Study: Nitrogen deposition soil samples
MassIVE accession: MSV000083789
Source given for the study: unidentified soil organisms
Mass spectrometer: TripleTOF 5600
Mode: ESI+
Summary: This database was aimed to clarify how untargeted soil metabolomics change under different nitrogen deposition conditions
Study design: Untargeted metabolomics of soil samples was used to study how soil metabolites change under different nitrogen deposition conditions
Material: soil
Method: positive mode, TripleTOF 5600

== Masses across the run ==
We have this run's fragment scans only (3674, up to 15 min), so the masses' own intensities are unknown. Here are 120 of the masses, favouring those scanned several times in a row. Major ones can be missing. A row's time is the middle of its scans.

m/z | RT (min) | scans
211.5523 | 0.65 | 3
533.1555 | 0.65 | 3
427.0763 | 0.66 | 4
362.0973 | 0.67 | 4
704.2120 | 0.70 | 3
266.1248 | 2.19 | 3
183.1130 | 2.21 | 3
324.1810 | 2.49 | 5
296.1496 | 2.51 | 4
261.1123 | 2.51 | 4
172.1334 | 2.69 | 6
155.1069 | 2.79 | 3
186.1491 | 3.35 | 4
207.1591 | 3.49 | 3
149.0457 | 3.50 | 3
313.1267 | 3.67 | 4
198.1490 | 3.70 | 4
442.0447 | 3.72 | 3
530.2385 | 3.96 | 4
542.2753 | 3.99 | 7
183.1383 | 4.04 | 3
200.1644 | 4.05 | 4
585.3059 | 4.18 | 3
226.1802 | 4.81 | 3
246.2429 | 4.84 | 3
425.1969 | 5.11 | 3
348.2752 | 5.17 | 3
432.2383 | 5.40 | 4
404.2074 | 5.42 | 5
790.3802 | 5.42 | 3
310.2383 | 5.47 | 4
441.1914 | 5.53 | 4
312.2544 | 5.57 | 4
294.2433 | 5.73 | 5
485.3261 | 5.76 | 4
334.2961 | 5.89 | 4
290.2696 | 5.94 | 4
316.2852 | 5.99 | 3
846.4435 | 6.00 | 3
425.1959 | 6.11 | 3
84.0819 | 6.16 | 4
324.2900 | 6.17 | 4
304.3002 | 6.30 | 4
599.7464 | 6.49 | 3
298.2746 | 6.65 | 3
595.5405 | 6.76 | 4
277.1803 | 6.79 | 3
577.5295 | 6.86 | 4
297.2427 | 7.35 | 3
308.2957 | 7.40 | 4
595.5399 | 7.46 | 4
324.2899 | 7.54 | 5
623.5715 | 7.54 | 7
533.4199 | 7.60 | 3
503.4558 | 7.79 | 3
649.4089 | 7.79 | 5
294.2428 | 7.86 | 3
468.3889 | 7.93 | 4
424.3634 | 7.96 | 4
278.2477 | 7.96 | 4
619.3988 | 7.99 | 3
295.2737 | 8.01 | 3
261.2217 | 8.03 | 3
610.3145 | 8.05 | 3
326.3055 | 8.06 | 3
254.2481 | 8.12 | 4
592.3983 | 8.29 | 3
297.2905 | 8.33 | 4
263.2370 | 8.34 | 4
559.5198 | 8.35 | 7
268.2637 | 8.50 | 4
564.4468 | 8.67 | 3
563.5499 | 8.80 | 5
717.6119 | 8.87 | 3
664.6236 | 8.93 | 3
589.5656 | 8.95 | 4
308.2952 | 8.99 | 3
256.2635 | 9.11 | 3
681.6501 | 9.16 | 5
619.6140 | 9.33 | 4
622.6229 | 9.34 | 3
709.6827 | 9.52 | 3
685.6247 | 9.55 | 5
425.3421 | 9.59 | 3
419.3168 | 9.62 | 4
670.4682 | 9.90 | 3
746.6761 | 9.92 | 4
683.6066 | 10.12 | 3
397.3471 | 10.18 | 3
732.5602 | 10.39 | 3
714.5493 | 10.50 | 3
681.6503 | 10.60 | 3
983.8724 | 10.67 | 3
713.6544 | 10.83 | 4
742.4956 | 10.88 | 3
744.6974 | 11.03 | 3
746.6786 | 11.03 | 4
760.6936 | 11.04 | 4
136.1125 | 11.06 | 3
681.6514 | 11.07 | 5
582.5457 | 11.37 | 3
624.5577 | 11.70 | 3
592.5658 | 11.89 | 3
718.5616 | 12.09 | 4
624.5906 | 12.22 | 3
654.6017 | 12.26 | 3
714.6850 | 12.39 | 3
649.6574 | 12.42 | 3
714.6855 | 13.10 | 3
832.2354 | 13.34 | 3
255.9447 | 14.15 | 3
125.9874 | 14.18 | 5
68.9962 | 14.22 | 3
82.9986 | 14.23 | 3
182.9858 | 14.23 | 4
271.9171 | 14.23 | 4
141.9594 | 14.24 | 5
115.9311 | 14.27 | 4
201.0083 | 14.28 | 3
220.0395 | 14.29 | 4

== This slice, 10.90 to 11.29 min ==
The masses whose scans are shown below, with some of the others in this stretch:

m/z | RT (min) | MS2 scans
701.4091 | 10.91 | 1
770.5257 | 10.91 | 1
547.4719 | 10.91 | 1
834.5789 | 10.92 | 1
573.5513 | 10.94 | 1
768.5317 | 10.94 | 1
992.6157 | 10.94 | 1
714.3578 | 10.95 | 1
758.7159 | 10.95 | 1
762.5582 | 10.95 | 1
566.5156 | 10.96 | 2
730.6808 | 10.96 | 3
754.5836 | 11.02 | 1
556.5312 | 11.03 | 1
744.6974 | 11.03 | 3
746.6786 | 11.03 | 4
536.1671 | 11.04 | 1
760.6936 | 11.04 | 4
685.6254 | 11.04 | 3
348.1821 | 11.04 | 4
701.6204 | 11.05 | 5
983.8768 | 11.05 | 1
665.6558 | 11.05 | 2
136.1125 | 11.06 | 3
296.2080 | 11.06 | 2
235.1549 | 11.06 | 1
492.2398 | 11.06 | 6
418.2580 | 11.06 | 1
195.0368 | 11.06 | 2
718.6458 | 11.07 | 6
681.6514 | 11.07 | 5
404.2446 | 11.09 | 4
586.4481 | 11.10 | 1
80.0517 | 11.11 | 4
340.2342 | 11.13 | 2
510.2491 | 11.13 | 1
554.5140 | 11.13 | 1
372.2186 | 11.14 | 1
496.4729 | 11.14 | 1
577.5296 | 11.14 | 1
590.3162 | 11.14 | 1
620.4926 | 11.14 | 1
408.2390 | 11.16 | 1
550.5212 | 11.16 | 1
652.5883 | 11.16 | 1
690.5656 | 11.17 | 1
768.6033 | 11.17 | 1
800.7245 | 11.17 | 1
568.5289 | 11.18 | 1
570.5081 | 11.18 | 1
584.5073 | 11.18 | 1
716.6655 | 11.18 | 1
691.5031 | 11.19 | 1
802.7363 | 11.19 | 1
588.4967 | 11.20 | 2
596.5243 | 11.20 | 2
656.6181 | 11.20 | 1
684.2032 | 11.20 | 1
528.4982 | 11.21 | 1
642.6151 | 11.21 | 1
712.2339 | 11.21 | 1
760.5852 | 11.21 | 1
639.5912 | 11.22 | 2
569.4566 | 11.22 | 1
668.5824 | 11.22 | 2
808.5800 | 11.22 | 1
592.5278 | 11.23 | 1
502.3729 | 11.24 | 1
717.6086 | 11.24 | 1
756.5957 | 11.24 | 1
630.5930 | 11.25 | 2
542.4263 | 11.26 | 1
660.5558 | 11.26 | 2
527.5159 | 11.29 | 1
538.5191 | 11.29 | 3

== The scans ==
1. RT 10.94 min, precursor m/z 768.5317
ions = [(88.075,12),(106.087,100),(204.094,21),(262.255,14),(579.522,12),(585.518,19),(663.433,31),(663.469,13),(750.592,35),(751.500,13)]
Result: Low-mass fragments fit 106.087 C4H12NO2+, 88.075 C4H10NO+.

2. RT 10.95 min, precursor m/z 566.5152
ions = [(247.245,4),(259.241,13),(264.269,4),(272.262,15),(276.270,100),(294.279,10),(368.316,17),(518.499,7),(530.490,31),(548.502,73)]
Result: Likely formula C35H67NO4 ([M+H]+, ion C35H68NO4+). Likely class: Sphingolipids.
Fragment ions:
- 548.502 = C35H66NO3+ (loss of H2O)
- 530.490 = C35H64NO2+ (loss of 2 H2O)
- 518.499 = C34H64NO2+ (loss of CH4O2)
- 368.316 = C22H42NO3+ (loss of C13H26O)
- 294.279 = C19H36NO+
- 276.270 = C19H34N+
- 264.269 = C18H34N+
- 259.241 = C19H31+
- 247.245 = C18H31+

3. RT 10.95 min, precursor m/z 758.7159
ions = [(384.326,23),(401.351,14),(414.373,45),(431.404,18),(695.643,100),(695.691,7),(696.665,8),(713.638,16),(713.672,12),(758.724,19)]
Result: Formula candidates: C48H92N3O3+ 0.54. The first would be C48H91N3O3 as [M+H]+. If C48H92N3O3+: assigned product ions: 696.665 C47H86NO2+, 695.643 C46H83N2O2+, 431.404 C28H51N2O+, 401.351 C26H45N2O+.

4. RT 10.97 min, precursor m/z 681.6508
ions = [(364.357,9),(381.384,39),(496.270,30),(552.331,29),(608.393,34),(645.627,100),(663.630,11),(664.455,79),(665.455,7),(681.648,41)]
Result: Likely formula C42H84N2O4 ([M+H]+, ion C42H85N2O4+).

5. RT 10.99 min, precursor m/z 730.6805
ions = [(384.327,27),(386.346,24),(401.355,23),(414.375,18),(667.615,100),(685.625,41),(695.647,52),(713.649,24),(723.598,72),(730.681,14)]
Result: Precursor loses H2O + NH3 to 695.647, C2H7N to 685.625.

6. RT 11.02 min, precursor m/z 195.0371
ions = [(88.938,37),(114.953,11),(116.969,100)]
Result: Likely inorganic or metal-containing ion.

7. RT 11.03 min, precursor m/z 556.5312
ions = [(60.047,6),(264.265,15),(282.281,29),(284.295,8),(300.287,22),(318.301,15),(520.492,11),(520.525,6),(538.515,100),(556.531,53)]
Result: The ion is C34H70NO4+. This scan alone may not settle the call.

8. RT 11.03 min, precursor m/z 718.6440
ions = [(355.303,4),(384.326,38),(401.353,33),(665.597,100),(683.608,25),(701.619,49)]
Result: Likely formula C44H80N2O4 ([M+NH4]+, ion C44H84N3O4+).
Fragment ions:
- 701.619 = C44H81N2O4+ (loss of NH3)
- 683.608 = C44H79N2O3+ (loss of H2O + NH3)
- 665.597 = C44H77N2O2+ (loss of 2 H2O + NH3)
- 401.353 = C26H45N2O+
- 355.303 = C25H39O+

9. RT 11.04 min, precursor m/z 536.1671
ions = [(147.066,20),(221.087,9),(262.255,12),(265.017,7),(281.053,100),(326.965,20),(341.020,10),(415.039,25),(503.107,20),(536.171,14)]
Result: Likely siloxane background ion.

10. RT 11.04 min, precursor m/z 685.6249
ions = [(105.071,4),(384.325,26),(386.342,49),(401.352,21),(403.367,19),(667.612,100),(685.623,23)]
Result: Likely formula C44H80N2O3 ([M+H]+, ion C44H81N2O3+). Likely class: Fatty Acyls.
Fragment ions:
- 685.623 = C44H81N2O3+ (precursor)
- 667.612 = C44H79N2O2+ (loss of H2O)
- 403.367 = C26H47N2O+
- 401.352 = C26H45N2O+
- 386.342 = C26H44NO+
- 384.325 = C26H42NO+
- 105.071 = C8H9+
Chance of each structure for C44H80N2O3 [M+H]+:
- CCCCCCCCCCCCCCCCCC(=O)NCc1cccc(CNC(=O)CCCCCCCCCCC(O)CCCCCC)c1 0.23
- CCCCCCCCCCCCCCCCCC(=O)NCc1cccc(CNC(=O)CCCCCCCCCCCCCCCCCO)c1 (in silico) 0.03
- something else 0.74

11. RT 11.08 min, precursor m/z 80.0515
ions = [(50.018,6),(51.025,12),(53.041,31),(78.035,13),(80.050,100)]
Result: The ion is C5H6N+.

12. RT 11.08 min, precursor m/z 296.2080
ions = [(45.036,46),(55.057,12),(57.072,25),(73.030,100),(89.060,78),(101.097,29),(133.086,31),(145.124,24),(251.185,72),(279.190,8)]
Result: Likely formula C13H26O6 ([M+NH4]+, ion C13H30NO6+).
Fragment ions:
- 251.185 = C12H27O5+ (loss of CH3NO)
- 145.124 = C8H17O2+ (loss of C5H13NO4)
- 133.086 = C6H13O3+ (loss of C7H17NO3)
- 101.097 = C6H13O+ (loss of C7H17NO5)
- 89.060 = C4H9O2+
Chance of each structure for C13H26O6 [M+NH4]+:
- CCCCOCCOCCOCCOCCOC=O (in silico) 0.22
- something else 0.78

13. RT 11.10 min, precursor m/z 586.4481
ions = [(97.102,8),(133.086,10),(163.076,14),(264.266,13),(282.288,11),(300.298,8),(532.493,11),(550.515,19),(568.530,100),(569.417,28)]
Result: Low-mass fragments fit 97.102 C7H13+.

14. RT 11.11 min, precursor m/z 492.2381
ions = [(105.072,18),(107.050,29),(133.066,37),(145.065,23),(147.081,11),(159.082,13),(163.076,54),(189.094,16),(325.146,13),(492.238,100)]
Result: Likely formula C29H30O6 ([M+NH4]+, ion C29H34NO6+).
Fragment ions:
- 492.238 = C29H34NO6+ (precursor)
- 325.146 = C20H21O4+ (loss of C9H13NO2)
- 163.076 = C10H11O2+
- 159.082 = C11H11O+
- 147.081 = C10H11O+
- 145.065 = C10H9O+
- 133.066 = C9H9O+
- 107.050 = C7H7O+
Chance of each structure for C29H30O6 [M+NH4]+:
- c1ccc(OCC2CO2)c(Cc2cccc(Cc3ccccc3OCC3CO3)c2OCC2CO2)c1 0.09
- CC(c1ccc(OCC2CO2)cc1)(c1ccc(OCC2CO2)cc1)c1ccc(OCC2CO2)cc1 0.06
- c1cc(OCC2CO2)ccc1Cc1ccc(Cc2ccc(OCC3CO3)cc2)c(OCC2CO2)c1 0.04
- something else 0.81

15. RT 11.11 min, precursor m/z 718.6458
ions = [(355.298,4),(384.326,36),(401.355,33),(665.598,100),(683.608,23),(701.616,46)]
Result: Likely formula C44H80N2O4 ([M+NH4]+, ion C44H84N3O4+).
Fragment ions:
- 701.616 = C44H81N2O4+ (loss of NH3)
- 683.608 = C44H79N2O3+ (loss of H2O + NH3)
- 665.598 = C44H77N2O2+ (loss of 2 H2O + NH3)
- 401.355 = C26H45N2O+

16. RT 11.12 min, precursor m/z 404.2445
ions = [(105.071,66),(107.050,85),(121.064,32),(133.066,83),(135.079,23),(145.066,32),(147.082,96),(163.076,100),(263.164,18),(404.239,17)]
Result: Likely formula C23H33NO5 ([M+H]+, ion C23H34NO5+).
Fragment ions:
- 263.164 = C16H23O3+ (loss of C7H11NO2)
- 163.076 = C10H11O2+
- 147.082 = C10H11O+
- 145.066 = C10H9O+
- 133.066 = C9H9O+
- 121.064 = C8H9O+
- 107.050 = C7H7O+
- 105.071 = C8H9+

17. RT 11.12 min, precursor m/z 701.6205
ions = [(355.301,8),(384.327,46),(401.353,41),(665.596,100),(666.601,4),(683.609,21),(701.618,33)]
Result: [M+H]+ of C44H80N2O4; a weak lead is CCCCCCC(O)CCCCCCCCCCC(=O)NCc1cccc(CNC(=O)CCCCCCCCCCC(O)CCCCCC)c1 or something close to it. Likely class: Fatty Acyls.
Fragment ions:
- 701.618 = C44H81N2O4+ (precursor)
- 683.609 = C44H79N2O3+ (loss of H2O)
- 665.596 = C44H77N2O2+ (loss of 2 H2O)
- 401.353 = C26H45N2O+
- 384.327 = C26H42NO+
- 355.301 = C25H39O+

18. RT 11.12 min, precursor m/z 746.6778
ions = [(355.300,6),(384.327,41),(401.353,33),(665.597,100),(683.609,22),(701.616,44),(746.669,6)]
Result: Precursor loses C2H7N to 701.616. Formula candidates: C44H93NO5P+ 0.09.

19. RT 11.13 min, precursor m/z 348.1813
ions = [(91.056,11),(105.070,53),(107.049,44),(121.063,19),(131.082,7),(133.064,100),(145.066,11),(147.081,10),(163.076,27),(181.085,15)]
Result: Likely formula C19H22O5 ([M+NH4]+, ion C19H26NO5+).
Fragment ions:
- 181.085 = C10H13O3+ (loss of C9H13NO2)
- 163.076 = C10H11O2+ (loss of C9H15NO3)
- 147.081 = C10H11O+
- 145.066 = C10H9O+
- 133.064 = C9H9O+
- 107.049 = C7H7O+
- 105.070 = C8H9+
Chance of each structure for C19H22O5 [M+NH4]+:
- OCC(O)COc1ccc(Cc2ccc(OCC3CO3)cc2)cc1 0.13
- OCC(O)COc1ccccc1Cc1ccccc1OCC1CO1 0.06
- OCC(O)COc1ccccc1Cc1ccc(OCC2CO2)cc1 0.05
- something else 0.76

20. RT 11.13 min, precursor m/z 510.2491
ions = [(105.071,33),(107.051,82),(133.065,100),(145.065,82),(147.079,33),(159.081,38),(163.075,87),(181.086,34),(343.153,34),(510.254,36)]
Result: Tentative composition C29H36NO7+.
Fragment ions:
- 510.254 = C29H36NO7+ (precursor)
- 343.153 = C20H23O5+ (loss of C9H13NO2)
- 181.086 = C10H13O3+
- 163.075 = C10H11O2+
- 159.081 = C11H11O+
- 145.065 = C10H9O+
- 133.065 = C9H9O+
- 107.051 = C7H7O+
- 105.071 = C8H9+

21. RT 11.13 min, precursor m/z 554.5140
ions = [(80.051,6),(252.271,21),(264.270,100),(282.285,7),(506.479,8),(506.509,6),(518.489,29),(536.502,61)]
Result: Likely formula C34H67NO4 ([M+H]+, ion C34H68NO4+). Likely class: Organooxygen compounds.
Fragment ions:
- 536.502 = C34H66NO3+ (loss of H2O)
- 264.270 = C18H34N+
- 252.271 = C17H34N+

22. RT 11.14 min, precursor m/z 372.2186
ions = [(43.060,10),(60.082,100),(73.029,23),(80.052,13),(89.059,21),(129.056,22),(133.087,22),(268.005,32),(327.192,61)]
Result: The ion is C22H30NO4+. Another ion of the same compound would help confirm this.
Fragment ions:
- 129.056 = C6H9O3+
- 73.029 = C3H5O2+
- 60.082 = C3H10N+

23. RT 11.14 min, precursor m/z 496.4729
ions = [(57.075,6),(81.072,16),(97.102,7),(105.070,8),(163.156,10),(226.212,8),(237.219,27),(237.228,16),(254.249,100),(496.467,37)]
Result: Tentative composition C31H62NO3+.
Fragment ions:
- 254.249 = C16H32NO+
- 105.070 = C8H9+
- 97.102 = C7H13+

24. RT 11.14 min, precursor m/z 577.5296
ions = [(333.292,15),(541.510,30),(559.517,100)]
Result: Tentative composition C36H69N2O3+.
Fragment ions:
- 559.517 = C36H67N2O2+ (loss of H2O)
- 541.510 = C36H65N2O+ (loss of 2 H2O)
- 333.292 = C21H37N2O+
Chance of each structure for C36H68N2O3 [M+H]+:
- 2,3-bis(2-hydroxypentadecylamino)phenol, CCCCCCCCCCCCCC(O)CNc1cccc(O)c1NCC(O)CCCCCCCCCCCCC 0.21
- something else 0.79

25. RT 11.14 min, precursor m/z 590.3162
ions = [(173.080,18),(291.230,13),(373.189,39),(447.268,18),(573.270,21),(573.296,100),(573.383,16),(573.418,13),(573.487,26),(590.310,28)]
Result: Likely formula C28H44O12 ([M+NH4]+, ion C28H48NO12+).
Fragment ions:
- 573.296 = C28H45O12+ (loss of NH3)
- 373.189 = C18H29O8+
- 291.230 = C19H31O2+
- 173.080 = C8H13O4+
Chance of each structure for C28H44O12 [M+NH4]+:
- O=C1CCCCC(=O)OCCCCOC(=O)CCC(=O)OCCCCOC(=O)CCCCC(=O)OCCCCO1 (in silico) 0.11
- something else 0.89

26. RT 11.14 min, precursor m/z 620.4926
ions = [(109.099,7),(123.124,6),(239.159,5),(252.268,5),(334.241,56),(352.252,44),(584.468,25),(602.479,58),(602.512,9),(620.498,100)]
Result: Likely formula C34H69NO6S ([M+H]+, ion C34H70NO6S+). Likely class: Fatty Acyls.
Fragment ions:
- 620.498 = C34H70NO6S+ (precursor)
- 602.479 = C34H68NO5S+ (loss of H2O)
- 584.468 = C34H66NO4S+ (loss of 2 H2O)
- 352.252 = C17H38NO4S+
- 252.268 = C17H34N+
Chance of each structure for C34H69NO6S [M+H]+:
- Sulfobacin A, CC(C)CCCCCCCCCCCC(O)CC(=O)NC(CS(=O)(=O)O)C(O)CCCCCCCCCCCC(C)C 0.43
- CCCCCCCCCCCCCCCC(O)C(=O)NC(CS(=O)(=O)O)C(O)CCCCCCCCCCCCCC 0.17
- CC(C)CCCCCCCCCCCCC(O)C(=O)NC(CS(=O)(=O)O)C(O)CCCCCCCCCCCC(C)C (in silico) 0.05
- something else 0.35

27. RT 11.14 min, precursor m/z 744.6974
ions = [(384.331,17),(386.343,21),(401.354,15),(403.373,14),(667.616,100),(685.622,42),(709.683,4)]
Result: Precursor loses C3H9N to 685.622. Formula candidates: C47H90N3O3+ 0.41.

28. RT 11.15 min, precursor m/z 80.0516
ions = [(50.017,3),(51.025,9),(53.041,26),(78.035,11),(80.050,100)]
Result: The ion is C5H6N+.

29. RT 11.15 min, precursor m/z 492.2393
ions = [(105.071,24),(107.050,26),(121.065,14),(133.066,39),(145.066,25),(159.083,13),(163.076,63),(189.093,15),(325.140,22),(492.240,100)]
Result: Likely formula C29H30O6 ([M+NH4]+, ion C29H34NO6+).
Fragment ions:
- 492.240 = C29H34NO6+ (precursor)
- 189.093 = C12H13O2+
- 163.076 = C10H11O2+
- 145.066 = C10H9O+
- 133.066 = C9H9O+
- 121.065 = C8H9O+
- 107.050 = C7H7O+
- 105.071 = C8H9+
Chance of each structure for C29H30O6 [M+NH4]+:
- c1ccc(OCC2CO2)c(Cc2cccc(Cc3ccccc3OCC3CO3)c2OCC2CO2)c1 0.09
- CC(c1ccc(OCC2CO2)cc1)(c1ccc(OCC2CO2)cc1)c1ccc(OCC2CO2)cc1 0.06
- c1cc(OCC2CO2)ccc1Cc1ccc(Cc2ccc(OCC3CO3)cc2)c(OCC2CO2)c1 0.04
- something else 0.81

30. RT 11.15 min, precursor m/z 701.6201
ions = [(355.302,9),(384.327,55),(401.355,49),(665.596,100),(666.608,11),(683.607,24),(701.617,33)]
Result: [M+H]+ of C44H80N2O4; a weak lead is CCCCCCC(O)CCCCCCCCCCC(=O)NCc1cccc(CNC(=O)CCCCCCCCCCC(O)CCCCCC)c1 or something close to it. Likely class: Fatty Acyls.
Fragment ions:
- 701.617 = C44H81N2O4+ (precursor)
- 683.607 = C44H79N2O3+ (loss of H2O)
- 665.596 = C44H77N2O2+ (loss of 2 H2O)
- 401.355 = C26H45N2O+
- 384.327 = C26H42NO+
- 355.302 = C25H39O+

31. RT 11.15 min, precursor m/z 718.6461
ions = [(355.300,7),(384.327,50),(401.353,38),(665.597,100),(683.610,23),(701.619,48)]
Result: Likely formula C44H80N2O4 ([M+NH4]+, ion C44H84N3O4+).
Fragment ions:
- 701.619 = C44H81N2O4+ (loss of NH3)
- 683.610 = C44H79N2O3+ (loss of H2O + NH3)
- 665.597 = C44H77N2O2+ (loss of 2 H2O + NH3)
- 401.353 = C26H45N2O+
- 384.327 = C26H42NO+
- 355.300 = C25H39O+

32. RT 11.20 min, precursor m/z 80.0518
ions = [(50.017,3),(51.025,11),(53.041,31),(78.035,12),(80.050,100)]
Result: The ion is C5H6N+.

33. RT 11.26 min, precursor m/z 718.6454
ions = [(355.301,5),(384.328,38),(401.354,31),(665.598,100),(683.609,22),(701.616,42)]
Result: Likely formula C44H80N2O4 ([M+NH4]+, ion C44H84N3O4+).
Fragment ions:
- 701.616 = C44H81N2O4+ (loss of NH3)
- 683.609 = C44H79N2O3+ (loss of H2O + NH3)
- 665.598 = C44H77N2O2+ (loss of 2 H2O + NH3)
- 401.354 = C26H45N2O+
- 384.328 = C26H42NO+
- 355.301 = C25H39O+

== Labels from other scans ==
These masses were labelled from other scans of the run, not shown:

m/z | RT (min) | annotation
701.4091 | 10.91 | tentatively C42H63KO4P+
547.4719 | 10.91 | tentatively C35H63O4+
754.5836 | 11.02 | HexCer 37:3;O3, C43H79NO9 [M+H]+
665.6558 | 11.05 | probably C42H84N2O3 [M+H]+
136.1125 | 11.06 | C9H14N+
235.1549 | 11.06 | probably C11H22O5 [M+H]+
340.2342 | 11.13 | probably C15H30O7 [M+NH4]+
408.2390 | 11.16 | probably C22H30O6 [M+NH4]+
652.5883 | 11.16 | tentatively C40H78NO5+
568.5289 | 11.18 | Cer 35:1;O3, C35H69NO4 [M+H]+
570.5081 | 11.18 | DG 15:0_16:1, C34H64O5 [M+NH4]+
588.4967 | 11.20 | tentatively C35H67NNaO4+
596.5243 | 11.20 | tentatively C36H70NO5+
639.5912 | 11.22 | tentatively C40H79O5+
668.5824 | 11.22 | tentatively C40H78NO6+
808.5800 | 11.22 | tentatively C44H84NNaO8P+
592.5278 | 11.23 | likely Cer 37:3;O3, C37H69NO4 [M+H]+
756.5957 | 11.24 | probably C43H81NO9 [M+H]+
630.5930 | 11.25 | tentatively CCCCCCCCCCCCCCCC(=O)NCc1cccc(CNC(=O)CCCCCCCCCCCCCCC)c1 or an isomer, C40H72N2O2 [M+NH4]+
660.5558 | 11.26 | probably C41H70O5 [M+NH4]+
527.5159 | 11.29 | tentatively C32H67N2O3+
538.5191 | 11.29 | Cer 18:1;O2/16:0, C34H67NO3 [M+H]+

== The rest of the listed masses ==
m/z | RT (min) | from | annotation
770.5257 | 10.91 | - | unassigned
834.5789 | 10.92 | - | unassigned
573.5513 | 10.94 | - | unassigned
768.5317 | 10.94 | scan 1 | unassigned
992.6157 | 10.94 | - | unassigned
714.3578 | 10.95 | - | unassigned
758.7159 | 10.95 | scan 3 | unassigned
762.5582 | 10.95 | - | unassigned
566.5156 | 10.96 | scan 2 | probably C35H67NO4 [M+H]+
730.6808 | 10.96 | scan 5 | unassigned
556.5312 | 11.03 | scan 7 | probably C34H70NO4+
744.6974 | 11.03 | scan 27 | unassigned
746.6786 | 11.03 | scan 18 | unassigned
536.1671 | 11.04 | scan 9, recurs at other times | probably a siloxane background ion (perhaps background, or a peak's tail)
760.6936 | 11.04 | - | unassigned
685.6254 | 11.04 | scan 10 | probably C44H80N2O3 [M+H]+
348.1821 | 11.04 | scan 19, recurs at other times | probably C19H22O5 [M+NH4]+ (perhaps background, or a peak's tail)
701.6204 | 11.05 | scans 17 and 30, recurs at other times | tentatively CCCCCCC(O)CCCCCCCCCCC(=O)NCc1cccc(CNC(=O)CCCCCCCCCCC(O)CCCCCC)c1 or an isomer, C44H80N2O4 [M+H]+, usually a lab contaminant (perhaps background, or a peak's tail)
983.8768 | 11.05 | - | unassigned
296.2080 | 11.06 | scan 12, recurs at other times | probably C13H26O6 [M+NH4]+ (perhaps background, or a peak's tail)
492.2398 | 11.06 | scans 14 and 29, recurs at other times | probably C29H30O6 [M+NH4]+ (perhaps background, or a peak's tail)
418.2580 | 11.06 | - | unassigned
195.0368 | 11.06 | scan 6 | probably an inorganic or metal-containing ion
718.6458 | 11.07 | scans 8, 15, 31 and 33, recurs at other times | probably C44H80N2O4 [M+NH4]+ (perhaps background, or a peak's tail)
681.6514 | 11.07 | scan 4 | probably C42H84N2O4 [M+H]+
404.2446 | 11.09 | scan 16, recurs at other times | probably C23H33NO5 [M+H]+ (perhaps background, or a peak's tail)
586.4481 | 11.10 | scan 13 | unassigned
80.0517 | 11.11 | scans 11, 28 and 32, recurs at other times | probably C5H6N+ (perhaps background, or a peak's tail)
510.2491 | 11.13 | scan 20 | tentatively C29H36NO7+
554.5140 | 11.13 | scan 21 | probably C34H67NO4 [M+H]+
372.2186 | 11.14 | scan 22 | probably C22H30NO4+
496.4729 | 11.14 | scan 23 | tentatively C31H62NO3+
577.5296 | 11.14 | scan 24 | tentatively C36H69N2O3+
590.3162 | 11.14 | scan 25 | probably C28H44O12 [M+NH4]+
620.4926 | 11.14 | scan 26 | probably C34H69NO6S [M+H]+
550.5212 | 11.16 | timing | probably [M+H-H2O]+ of the molecule that gives 568.5289 (Cer 35:1;O3)
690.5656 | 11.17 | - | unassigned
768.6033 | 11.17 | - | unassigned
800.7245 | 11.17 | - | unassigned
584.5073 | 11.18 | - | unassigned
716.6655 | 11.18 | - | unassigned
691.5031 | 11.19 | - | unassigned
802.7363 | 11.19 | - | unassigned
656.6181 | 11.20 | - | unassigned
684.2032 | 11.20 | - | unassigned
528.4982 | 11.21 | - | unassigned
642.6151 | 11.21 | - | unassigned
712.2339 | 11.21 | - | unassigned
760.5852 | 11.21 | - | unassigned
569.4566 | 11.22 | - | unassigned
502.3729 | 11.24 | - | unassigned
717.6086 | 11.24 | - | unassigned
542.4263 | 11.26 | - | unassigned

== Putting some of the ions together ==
- At 11.18 min, 2 masses probably come from one molecule, Cer 35:1;O3 (C35H69NO4): 568.5289 [M+H]+ and 550.5212 [M+H-H2O]+.